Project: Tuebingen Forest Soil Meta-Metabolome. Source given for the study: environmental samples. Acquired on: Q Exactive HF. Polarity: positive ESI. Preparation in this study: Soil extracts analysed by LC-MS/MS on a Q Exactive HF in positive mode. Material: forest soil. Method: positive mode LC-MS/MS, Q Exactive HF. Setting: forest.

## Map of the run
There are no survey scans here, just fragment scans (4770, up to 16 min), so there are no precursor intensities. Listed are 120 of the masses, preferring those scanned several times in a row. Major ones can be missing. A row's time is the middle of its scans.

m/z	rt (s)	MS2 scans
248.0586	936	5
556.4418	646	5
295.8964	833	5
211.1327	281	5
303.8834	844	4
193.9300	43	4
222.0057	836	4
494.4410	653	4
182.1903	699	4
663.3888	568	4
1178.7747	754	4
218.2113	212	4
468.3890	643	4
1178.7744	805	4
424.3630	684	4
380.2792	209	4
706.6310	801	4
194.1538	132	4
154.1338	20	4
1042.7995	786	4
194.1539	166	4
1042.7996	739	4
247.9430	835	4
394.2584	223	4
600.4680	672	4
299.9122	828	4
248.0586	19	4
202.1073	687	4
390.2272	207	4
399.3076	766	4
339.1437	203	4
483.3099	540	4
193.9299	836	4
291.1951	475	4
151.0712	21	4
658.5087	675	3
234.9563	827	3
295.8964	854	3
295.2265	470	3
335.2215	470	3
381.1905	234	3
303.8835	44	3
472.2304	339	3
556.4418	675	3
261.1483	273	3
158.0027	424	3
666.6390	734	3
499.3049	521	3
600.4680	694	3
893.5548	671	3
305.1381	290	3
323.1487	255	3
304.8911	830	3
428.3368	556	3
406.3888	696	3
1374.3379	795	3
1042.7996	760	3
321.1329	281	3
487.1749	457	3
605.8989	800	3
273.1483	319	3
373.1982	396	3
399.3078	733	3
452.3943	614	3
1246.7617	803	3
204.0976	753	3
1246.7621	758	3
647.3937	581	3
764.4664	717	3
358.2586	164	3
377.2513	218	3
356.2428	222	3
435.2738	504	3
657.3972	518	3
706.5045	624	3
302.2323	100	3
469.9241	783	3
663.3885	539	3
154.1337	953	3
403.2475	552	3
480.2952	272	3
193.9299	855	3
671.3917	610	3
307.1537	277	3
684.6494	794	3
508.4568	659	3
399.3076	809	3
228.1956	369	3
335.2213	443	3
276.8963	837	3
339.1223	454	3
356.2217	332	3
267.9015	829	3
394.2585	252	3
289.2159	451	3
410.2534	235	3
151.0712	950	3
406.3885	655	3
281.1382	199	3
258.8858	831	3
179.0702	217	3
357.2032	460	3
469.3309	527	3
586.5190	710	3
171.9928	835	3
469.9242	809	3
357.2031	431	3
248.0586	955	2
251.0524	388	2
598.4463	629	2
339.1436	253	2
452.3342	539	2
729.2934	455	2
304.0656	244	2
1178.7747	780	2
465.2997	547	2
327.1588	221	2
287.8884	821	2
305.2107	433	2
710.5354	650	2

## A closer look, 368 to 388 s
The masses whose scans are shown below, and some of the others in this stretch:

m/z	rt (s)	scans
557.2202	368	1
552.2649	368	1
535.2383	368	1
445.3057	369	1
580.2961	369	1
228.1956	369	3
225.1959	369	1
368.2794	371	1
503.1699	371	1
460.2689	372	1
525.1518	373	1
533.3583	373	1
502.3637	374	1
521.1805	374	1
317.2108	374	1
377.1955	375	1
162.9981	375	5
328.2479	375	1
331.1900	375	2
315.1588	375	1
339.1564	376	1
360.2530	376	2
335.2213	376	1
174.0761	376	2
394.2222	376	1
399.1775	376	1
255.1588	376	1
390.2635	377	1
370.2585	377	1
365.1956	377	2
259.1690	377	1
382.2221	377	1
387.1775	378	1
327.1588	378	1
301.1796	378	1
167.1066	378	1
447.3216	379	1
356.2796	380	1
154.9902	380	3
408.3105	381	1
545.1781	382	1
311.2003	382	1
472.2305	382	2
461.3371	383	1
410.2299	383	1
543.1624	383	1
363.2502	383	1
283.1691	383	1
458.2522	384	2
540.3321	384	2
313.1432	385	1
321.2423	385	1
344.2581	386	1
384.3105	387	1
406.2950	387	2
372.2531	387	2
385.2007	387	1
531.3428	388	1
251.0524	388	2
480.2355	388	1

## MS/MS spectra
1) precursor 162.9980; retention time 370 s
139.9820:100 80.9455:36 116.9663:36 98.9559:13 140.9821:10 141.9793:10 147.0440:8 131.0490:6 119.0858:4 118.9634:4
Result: Reads as inorganic or metal-containing ion. (p = 0.80)

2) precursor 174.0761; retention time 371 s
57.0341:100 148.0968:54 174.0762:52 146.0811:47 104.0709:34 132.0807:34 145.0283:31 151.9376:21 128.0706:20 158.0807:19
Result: Ion formula probably C7H12NO4+.

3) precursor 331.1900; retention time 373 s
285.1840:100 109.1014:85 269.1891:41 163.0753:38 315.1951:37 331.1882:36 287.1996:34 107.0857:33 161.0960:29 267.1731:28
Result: Ion formula C20H27O4+; adduct and structure open. (p = 1.00).
Peaks:
  m/z 107.0857 C8H11+
  m/z 109.1014 C8H13+
  m/z 161.0960 C11H13O+
  m/z 163.0753 C10H11O2+
  m/z 331.1882 C20H27O4+ (precursor)

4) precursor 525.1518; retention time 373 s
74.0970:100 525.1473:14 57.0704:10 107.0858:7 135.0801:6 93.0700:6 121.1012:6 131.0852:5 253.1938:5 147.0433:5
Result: Ion formula C29H26NaO8+; adduct and structure open. This ion alone may not settle the call. Some main peaks are unassigned, so the spectrum may be mixed.

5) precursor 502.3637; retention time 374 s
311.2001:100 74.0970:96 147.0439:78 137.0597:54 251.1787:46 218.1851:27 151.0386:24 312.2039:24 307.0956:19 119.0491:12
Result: By mass alone: 151.0386 C8H7O3+, 137.0597 C8H9O2+. Formula: undetermined. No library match.

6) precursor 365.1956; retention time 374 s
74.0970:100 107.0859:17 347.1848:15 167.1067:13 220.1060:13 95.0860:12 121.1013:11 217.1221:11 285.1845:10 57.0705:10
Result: Ion C20H29O6+, likely [M+H]+ of C20H28O6; structure open. Some main peaks are unassigned, so the spectrum may be mixed.

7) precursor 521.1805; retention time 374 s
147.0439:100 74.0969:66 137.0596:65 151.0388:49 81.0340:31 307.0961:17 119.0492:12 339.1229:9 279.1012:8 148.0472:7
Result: Ion C29H29O9+, likely [M+H]+ of C29H28O9; structure open. (p = 0.95).
Peaks:
  m/z 81.0340 C5H5O+
  m/z 119.0492 C8H7O+
  m/z 137.0596 C8H9O2+
  m/z 147.0439 C9H7O2+
  m/z 151.0388 C8H7O3+
  m/z 279.1012 C18H15O3+
  m/z 307.0961 C19H15O4+
  m/z 339.1229 C20H19O5+

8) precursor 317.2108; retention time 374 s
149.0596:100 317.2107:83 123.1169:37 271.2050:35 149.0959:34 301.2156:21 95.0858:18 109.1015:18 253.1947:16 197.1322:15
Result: Ion formula C20H29O3+; adduct and structure open. (p = 1.00).
Peaks:
  m/z 95.0858 C7H11+
  m/z 109.1015 C8H13+
  m/z 123.1169 C9H15+
  m/z 149.0596 C9H9O2+
  m/z 197.1322 C15H17+
  m/z 253.1947 C19H25+ (CH2O2 + H2O lost)
  m/z 271.2050 C19H27O+ (CH2O2 lost)
  m/z 317.2107 C20H29O3+ (precursor)

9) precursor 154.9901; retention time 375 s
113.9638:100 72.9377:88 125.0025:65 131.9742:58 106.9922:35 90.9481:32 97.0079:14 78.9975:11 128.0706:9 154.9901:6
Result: Probably not a sample metabolite as such: iron adduct ion, FeC4H7N2O+. (p = 0.90)

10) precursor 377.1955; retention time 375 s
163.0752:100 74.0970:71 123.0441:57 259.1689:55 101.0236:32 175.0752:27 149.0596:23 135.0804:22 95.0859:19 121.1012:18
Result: Ion C21H29O6+, likely [M+H]+ of C21H28O6; structure open. (p = 1.00).
Chance of each structure for C21H28O6 [M+H]+:
  CC1(COC(=O)CCC(=O)O)CCCC2(C)C3CCC(=O)C=C3C(=O)CC12, p=21%
  something else, p=79%
Peaks:
  m/z 95.0859 C7H11+
  m/z 101.0236 C4H5O3+
  m/z 123.0441 C7H7O2+
  m/z 135.0804 C9H11O+
  m/z 149.0596 C9H9O2+
  m/z 163.0752 C10H11O2+
  m/z 175.0752 C11H11O2+
  m/z 259.1689 C17H23O2+

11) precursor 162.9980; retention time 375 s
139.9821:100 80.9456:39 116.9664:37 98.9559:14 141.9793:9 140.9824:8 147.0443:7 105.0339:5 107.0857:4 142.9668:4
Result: Reads as inorganic or metal-containing ion. (p = 0.80)

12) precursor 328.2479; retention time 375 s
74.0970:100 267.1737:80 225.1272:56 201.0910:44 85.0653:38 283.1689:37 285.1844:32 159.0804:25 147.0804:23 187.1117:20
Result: Ion formula probably C18H34NO4+. Some main peaks are unassigned, so the spectrum may be mixed.

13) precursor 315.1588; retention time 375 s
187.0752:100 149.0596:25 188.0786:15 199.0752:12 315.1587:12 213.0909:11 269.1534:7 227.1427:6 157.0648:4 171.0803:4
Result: Ion formula C19H23O4+; adduct and structure open. (p = 1.00). Class: Prenol lipids.
Peaks:
  m/z 149.0596 C9H9O2+
  m/z 157.0648 C11H9O+
  m/z 171.0803 C12H11O+
  m/z 187.0752 C12H11O2+
  m/z 199.0752 C13H11O2+
  m/z 213.0909 C14H13O2+
  m/z 227.1427 C16H19O+ (C3H4O3 lost)
  m/z 269.1534 C18H21O2+ (CH2O2 lost)
  m/z 315.1587 C19H23O4+ (precursor)

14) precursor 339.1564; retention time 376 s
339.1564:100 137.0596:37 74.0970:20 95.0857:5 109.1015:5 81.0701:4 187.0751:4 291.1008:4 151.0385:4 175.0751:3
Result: Ion C19H24NaO4+, likely [M+Na]+ of C19H24O4; structure open. (p = 0.75).
Peaks:
  m/z 81.0701 C6H9+
  m/z 95.0857 C7H11+
  m/z 109.1015 C8H13+
  m/z 137.0596 C8H9O2+
  m/z 151.0385 C8H7O3+
  m/z 175.0751 C11H11O2+
  m/z 187.0751 C12H11O2+
  m/z 339.1564 C19H24NaO4+ (precursor)

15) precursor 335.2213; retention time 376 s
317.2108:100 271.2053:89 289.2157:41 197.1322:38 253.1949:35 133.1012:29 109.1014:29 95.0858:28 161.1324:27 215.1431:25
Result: Ion C20H31O4+, likely [M+H]+ of C20H30O4; structure open. (p = 0.93).
Chance of each structure for C20H30O4 [M+H]+:
  C=CC1(C)CC(O)C2(CCC3C(C)(C(=O)O)CCCC3(C)C2=O)C1, p=11%
  CC1(C(=O)O)CCCC2(C)C3CCC4CC3(CCC12)CC4C(=O)O, p=10%
  Agathic acid, C=C1CCC2C(C)(C(=O)O)CCCC2(C)C1CCC(C)=CC(=O)O, p=5%
  CC12CCC3C4(C)CCCC(C)(C(=O)O)C4CCC3(C1)C(O)C2=O, p=4%
  CC1C(=O)C23CCC4C(C)(C(=O)O)CCCC4(C)C2(O)CCC1C3, p=4%
  something else, p=66%
Peaks:
  m/z 95.0858 C7H11+
  m/z 109.1014 C8H13+
  m/z 161.1324 C12H17+
  m/z 215.1431 C15H19O+
  m/z 253.1949 C19H25+
  m/z 271.2053 C19H27O+ (CH2O2 + H2O lost)
  m/z 289.2157 C19H29O2+ (CH2O2 lost)
  m/z 317.2108 C20H29O3+ (H2O lost)

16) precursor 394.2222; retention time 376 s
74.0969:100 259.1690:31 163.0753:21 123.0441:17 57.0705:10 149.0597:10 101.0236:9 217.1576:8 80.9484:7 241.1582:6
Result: Comes out with scan 10, and the two masses fit one molecule, C21H28O6, as [M+H]+ there and [M+NH4]+ here. That would make the ion C21H32NO6+.
Peaks:
  m/z 57.0705 C4H9+
  m/z 101.0236 C4H5O3+
  m/z 123.0441 C7H7O2+
  m/z 149.0597 C9H9O2+
  m/z 163.0753 C10H11O2+
  m/z 241.1582 C17H21O+
  m/z 259.1690 C17H23O2+

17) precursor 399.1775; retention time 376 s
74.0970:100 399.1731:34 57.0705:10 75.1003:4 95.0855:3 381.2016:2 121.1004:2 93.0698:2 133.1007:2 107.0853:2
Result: Appears at about the same time as scan 10, and together they fit one molecule, C21H28O6, as [M+H]+ there and [M+Na]+ here. The ion is then C21H28NaO6+.

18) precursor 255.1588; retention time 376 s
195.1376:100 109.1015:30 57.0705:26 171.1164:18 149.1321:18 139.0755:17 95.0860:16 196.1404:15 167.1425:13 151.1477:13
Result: Ion C14H23O4+, likely [M+H]+ of C14H22O4; structure open. (p = 0.84).
Peaks:
  m/z 57.0705 C4H9+
  m/z 95.0860 C7H11+
  m/z 109.1015 C8H13+
  m/z 139.0755 C8H11O2+
  m/z 149.1321 C11H17+
  m/z 151.1477 C11H19+
  m/z 167.1425 C11H19O+ (C3H4O3 lost)
  m/z 195.1376 C12H19O2+ (C2H4O2 lost)

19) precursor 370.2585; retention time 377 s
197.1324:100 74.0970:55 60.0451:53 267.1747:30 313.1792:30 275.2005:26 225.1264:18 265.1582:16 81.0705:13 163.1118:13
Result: Ion formula C20H36NO5+; adduct and structure open. (p = 1.00).
Peaks:
  m/z 81.0705 C6H9+
  m/z 163.1118 C11H15O+
  m/z 197.1324 C15H17+
  m/z 267.1747 C19H23O+
  m/z 275.2005 C18H27O2+

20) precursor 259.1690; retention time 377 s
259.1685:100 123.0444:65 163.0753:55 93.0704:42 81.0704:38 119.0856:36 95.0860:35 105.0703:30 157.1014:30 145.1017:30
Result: Ion formula C17H23O2+; adduct and structure open. (p = 0.99).
Peaks:
  m/z 81.0704 C6H9+
  m/z 93.0704 C7H9+
  m/z 95.0860 C7H11+
  m/z 105.0703 C8H9+
  m/z 119.0856 C9H11+
  m/z 123.0444 C7H7O2+
  m/z 157.1014 C12H13+
  m/z 163.0753 C10H11O2+ (C7H12 lost)
  m/z 259.1685 C17H23O2+ (precursor)

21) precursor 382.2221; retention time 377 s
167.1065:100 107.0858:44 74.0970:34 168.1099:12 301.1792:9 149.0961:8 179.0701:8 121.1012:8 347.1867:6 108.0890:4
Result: Ion formula C20H32NO6+; adduct and structure open. (p = 1.00).
Peaks:
  m/z 107.0858 C8H11+
  m/z 167.1065 C10H15O2+
  m/z 179.0701 C10H11O3+
  m/z 301.1792 C19H25O3+

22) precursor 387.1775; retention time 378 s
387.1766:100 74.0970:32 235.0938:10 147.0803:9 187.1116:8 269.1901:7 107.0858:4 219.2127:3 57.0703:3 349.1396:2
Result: Ion C20H28NaO6+, likely [M+Na]+ of C20H28O6; structure open. (p = 0.93).
Peaks:
  m/z 57.0703 C4H9+
  m/z 107.0858 C8H11+
  m/z 147.0803 C10H11O+
  m/z 187.1116 C13H15O+
  m/z 235.0938 C11H16NaO4+
  m/z 269.1901 C19H25O+
  m/z 387.1766 C20H28NaO6+ (precursor)

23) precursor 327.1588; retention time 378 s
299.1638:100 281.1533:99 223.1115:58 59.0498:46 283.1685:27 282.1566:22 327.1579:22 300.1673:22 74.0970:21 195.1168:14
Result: Ion formula C20H23O4+; adduct and structure open. (p = 1.00).
Chance of each structure:
  CC12CCCC3(C)C1=C(OC2=O)C(=O)c1cc(C(C)(C)O)ccc13 as [M+H]+, p=32%
  Cc1c2c3c(cc(=O)c1C)CCC14C(=O)OC(CC1C)C(C2)C34O as [M+H]+, p=6%
  CC1(C(=O)O)CCCC2(C)C1=C(O)C(=O)c1cc(C(C)(C)O)ccc12 as [M+H-H2O]+, p=5%
  Cc1cc(=O)c(C)c2c3c1CC1C4CC(C)C(CC2)(C(=O)O4)C31O as [M+H]+, p=5%
  something else, p=52%
Peaks:
  m/z 59.0498 C3H7O+
  m/z 195.1168 C15H15+
  m/z 223.1115 C16H15O+
  m/z 281.1533 C19H21O2+ (CH2O2 lost)
  m/z 283.1685 C19H23O2+ (CO2 lost)
  m/z 299.1638 C19H23O3+ (CO lost)
  m/z 327.1579 C20H23O4+ (precursor)

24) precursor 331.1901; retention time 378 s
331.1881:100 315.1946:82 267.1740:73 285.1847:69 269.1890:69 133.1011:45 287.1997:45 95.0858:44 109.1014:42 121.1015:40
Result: Neutral losses: CO2 to 287.1997, CH2O2 to 285.1847, CH2O2 + H2O to 267.1740. By mass alone: 109.1014 C8H13+, 95.0858 C7H11+. Formula: undetermined. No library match.

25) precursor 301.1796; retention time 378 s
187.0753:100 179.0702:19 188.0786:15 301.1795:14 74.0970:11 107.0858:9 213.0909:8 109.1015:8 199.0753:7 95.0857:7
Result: Ion formula C19H25O3+; adduct and structure open. (p = 1.00).
Peaks:
  m/z 95.0857 C7H11+
  m/z 107.0858 C8H11+
  m/z 109.1015 C8H13+
  m/z 179.0702 C10H11O3+
  m/z 187.0753 C12H11O2+
  m/z 199.0753 C13H11O2+
  m/z 213.0909 C14H13O2+ (C5H12O lost)
  m/z 301.1795 C19H25O3+ (precursor)

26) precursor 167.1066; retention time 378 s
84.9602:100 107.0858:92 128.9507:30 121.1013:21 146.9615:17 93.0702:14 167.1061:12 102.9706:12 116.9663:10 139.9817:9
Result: Ion C10H15O2+, likely [M+H]+ of C10H14O2; structure open. Some main peaks are unassigned, so the spectrum may be mixed.

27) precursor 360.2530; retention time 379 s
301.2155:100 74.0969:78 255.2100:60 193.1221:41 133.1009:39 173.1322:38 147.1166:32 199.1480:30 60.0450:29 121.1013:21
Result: Ion C22H34NO3+, likely [M+H]+ of C22H33NO3; structure open. (p = 0.83). Class: Prenol lipids.
Peaks:
  m/z 60.0450 C2H6NO+
  m/z 74.0969 C4H12N+
  m/z 193.1221 C12H17O2+
  m/z 199.1480 C15H19+
  m/z 255.2100 C19H27+
  m/z 301.2155 C20H29O2+ (C2H5NO lost)

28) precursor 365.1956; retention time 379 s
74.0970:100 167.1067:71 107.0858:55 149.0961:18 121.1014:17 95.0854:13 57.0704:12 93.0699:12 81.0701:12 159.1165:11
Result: Ion C20H29O6+, likely [M+H]+ of C20H28O6; structure open. (p = 0.75).
Peaks:
  m/z 57.0704 C4H9+
  m/z 81.0701 C6H9+
  m/z 93.0699 C7H9+
  m/z 95.0854 C7H11+
  m/z 107.0858 C8H11+
  m/z 167.1067 C10H15O2+

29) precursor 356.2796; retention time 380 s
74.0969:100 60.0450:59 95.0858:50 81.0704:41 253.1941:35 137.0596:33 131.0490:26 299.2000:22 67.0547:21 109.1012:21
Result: Ion formula probably C20H38NO4+. (p = 0.84).
Peaks:
  m/z 60.0450 C2H6NO+
  m/z 67.0547 C5H7+
  m/z 74.0969 C4H12N+
  m/z 81.0704 C6H9+
  m/z 95.0858 C7H11+
  m/z 109.1012 C8H13+
  m/z 131.0490 C9H7O+
  m/z 137.0596 C8H9O2+

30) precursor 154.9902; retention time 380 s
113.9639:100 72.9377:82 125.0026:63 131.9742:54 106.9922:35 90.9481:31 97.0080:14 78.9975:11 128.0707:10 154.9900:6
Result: Probably not a sample metabolite as such: iron adduct ion, FeC4H7N2O+. (p = 0.90)

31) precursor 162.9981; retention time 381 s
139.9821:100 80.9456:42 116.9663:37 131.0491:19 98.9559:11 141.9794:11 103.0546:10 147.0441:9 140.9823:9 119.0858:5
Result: Reads as inorganic or metal-containing ion. (p = 0.80)

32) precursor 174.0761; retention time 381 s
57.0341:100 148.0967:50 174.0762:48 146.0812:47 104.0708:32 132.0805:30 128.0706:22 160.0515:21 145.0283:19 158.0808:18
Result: Ion formula probably C7H12NO4+. (p = 0.79).
Peaks:
  m/z 57.0341 C3H5O+
  m/z 104.0708 C4H10NO2+ (C3H2O2 lost)
  m/z 128.0706 C6H10NO2+ (CH2O2 lost)
  m/z 146.0812 C6H12NO3+ (CO lost)
  m/z 174.0762 C7H12NO4+ (precursor)

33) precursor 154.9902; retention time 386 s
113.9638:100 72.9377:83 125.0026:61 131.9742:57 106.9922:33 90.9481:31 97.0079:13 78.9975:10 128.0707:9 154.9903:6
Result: Probably not a sample metabolite as such: iron adduct ion, FeC4H7N2O+. (p = 0.90)

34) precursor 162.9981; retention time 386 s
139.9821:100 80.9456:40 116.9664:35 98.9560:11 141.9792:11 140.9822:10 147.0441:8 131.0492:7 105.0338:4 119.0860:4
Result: Reads as inorganic or metal-containing ion. (p = 0.80)

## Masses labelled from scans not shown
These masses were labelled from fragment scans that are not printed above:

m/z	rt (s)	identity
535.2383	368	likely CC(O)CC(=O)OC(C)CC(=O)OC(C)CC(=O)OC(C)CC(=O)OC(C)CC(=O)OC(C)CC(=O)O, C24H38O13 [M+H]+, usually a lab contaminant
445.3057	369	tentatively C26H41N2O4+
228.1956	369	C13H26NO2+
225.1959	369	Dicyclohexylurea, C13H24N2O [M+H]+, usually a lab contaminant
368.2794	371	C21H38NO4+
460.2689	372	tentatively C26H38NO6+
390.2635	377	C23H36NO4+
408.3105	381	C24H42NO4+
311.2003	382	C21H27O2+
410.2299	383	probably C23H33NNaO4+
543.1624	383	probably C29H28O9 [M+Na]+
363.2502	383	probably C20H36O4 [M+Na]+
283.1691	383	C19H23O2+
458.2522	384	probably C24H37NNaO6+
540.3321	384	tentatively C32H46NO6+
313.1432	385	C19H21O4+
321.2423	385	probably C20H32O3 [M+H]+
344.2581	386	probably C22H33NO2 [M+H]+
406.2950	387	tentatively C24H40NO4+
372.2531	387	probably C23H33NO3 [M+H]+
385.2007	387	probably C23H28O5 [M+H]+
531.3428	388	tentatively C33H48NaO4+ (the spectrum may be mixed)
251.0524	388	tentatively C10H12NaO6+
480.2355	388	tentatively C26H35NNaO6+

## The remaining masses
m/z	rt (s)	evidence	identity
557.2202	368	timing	probably [M+Na]+ of the molecule that gives 535.2383 (C24H38O13), usually a lab contaminant
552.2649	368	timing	probably [M+NH4]+ of the molecule that gives 535.2383 (C24H38O13), usually a lab contaminant
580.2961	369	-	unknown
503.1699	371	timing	probably [M+H-H2O]+ of the molecule that gives 521.1805 (C29H28O9)
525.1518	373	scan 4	probably C29H26NaO8+ (the spectrum may be mixed)
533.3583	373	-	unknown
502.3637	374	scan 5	unknown
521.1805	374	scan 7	probably C29H28O9 [M+H]+
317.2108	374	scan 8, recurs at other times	C20H29O3+ (perhaps background, or a peak's tail)
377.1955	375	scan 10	probably C21H28O6 [M+H]+
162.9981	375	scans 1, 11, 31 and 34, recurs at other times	probably an inorganic or metal-containing ion (perhaps background, or a peak's tail)
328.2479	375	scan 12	tentatively C18H34NO4+ (the spectrum may be mixed)
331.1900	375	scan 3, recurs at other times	C20H27O4+ (perhaps background, or a peak's tail)
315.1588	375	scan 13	C19H23O4+
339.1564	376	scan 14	probably C19H24O4 [M+Na]+
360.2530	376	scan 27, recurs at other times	probably C22H33NO3 [M+H]+ (perhaps background, or a peak's tail)
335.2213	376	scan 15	probably C20H30O4 [M+H]+
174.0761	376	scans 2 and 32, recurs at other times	tentatively C7H12NO4+ (perhaps background, or a peak's tail)
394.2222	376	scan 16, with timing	probably [M+NH4]+ of the molecule that gives 377.1955 (C21H28O6)
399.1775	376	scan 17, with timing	probably [M+Na]+ of the molecule that gives 377.1955 (C21H28O6)
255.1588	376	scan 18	probably C14H22O4 [M+H]+
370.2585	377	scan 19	C20H36NO5+
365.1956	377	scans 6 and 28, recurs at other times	probably C20H28O6 [M+H]+ (the spectrum may be mixed) (perhaps background, or a peak's tail)
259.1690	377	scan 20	C17H23O2+
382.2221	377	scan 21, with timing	probably [M+NH4]+ of the molecule that gives 387.1775 (C20H28O6)
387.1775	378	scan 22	probably C20H28O6 [M+Na]+
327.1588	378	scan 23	C20H23O4+
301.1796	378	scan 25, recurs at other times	C19H25O3+ (perhaps background, or a peak's tail)
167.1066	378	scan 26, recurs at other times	probably C10H14O2 [M+H]+ (the spectrum may be mixed) (perhaps background, or a peak's tail)
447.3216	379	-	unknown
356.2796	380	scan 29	tentatively C20H38NO4+
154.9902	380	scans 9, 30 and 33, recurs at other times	probably an iron adduct ion (perhaps background, or a peak's tail)
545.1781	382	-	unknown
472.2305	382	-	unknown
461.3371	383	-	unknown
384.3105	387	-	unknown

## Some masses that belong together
- At 368 s, 3 masses probably come from one molecule, likely CC(O)CC(=O)OC(C)CC(=O)OC(C)CC(=O)OC(C)CC(=O)OC(C)CC(=O)OC(C)CC(=O)O (C24H38O13), usually a lab contaminant: 535.2383 [M+H]+, 557.2202 [M+Na]+ and 552.2649 [M+NH4]+.
- At 374 s, 2 masses probably come from one molecule, C29H28O9: 521.1805 [M+H]+ and 503.1699 [M+H-H2O]+.
- At 375 s, 3 masses probably come from one molecule, C21H28O6: 377.1955 [M+H]+, 399.1775 [M+Na]+ and 394.2222 [M+NH4]+.
- At 378 s, 2 masses probably come from one molecule, C20H28O6: 387.1775 [M+Na]+ and 382.2221 [M+NH4]+.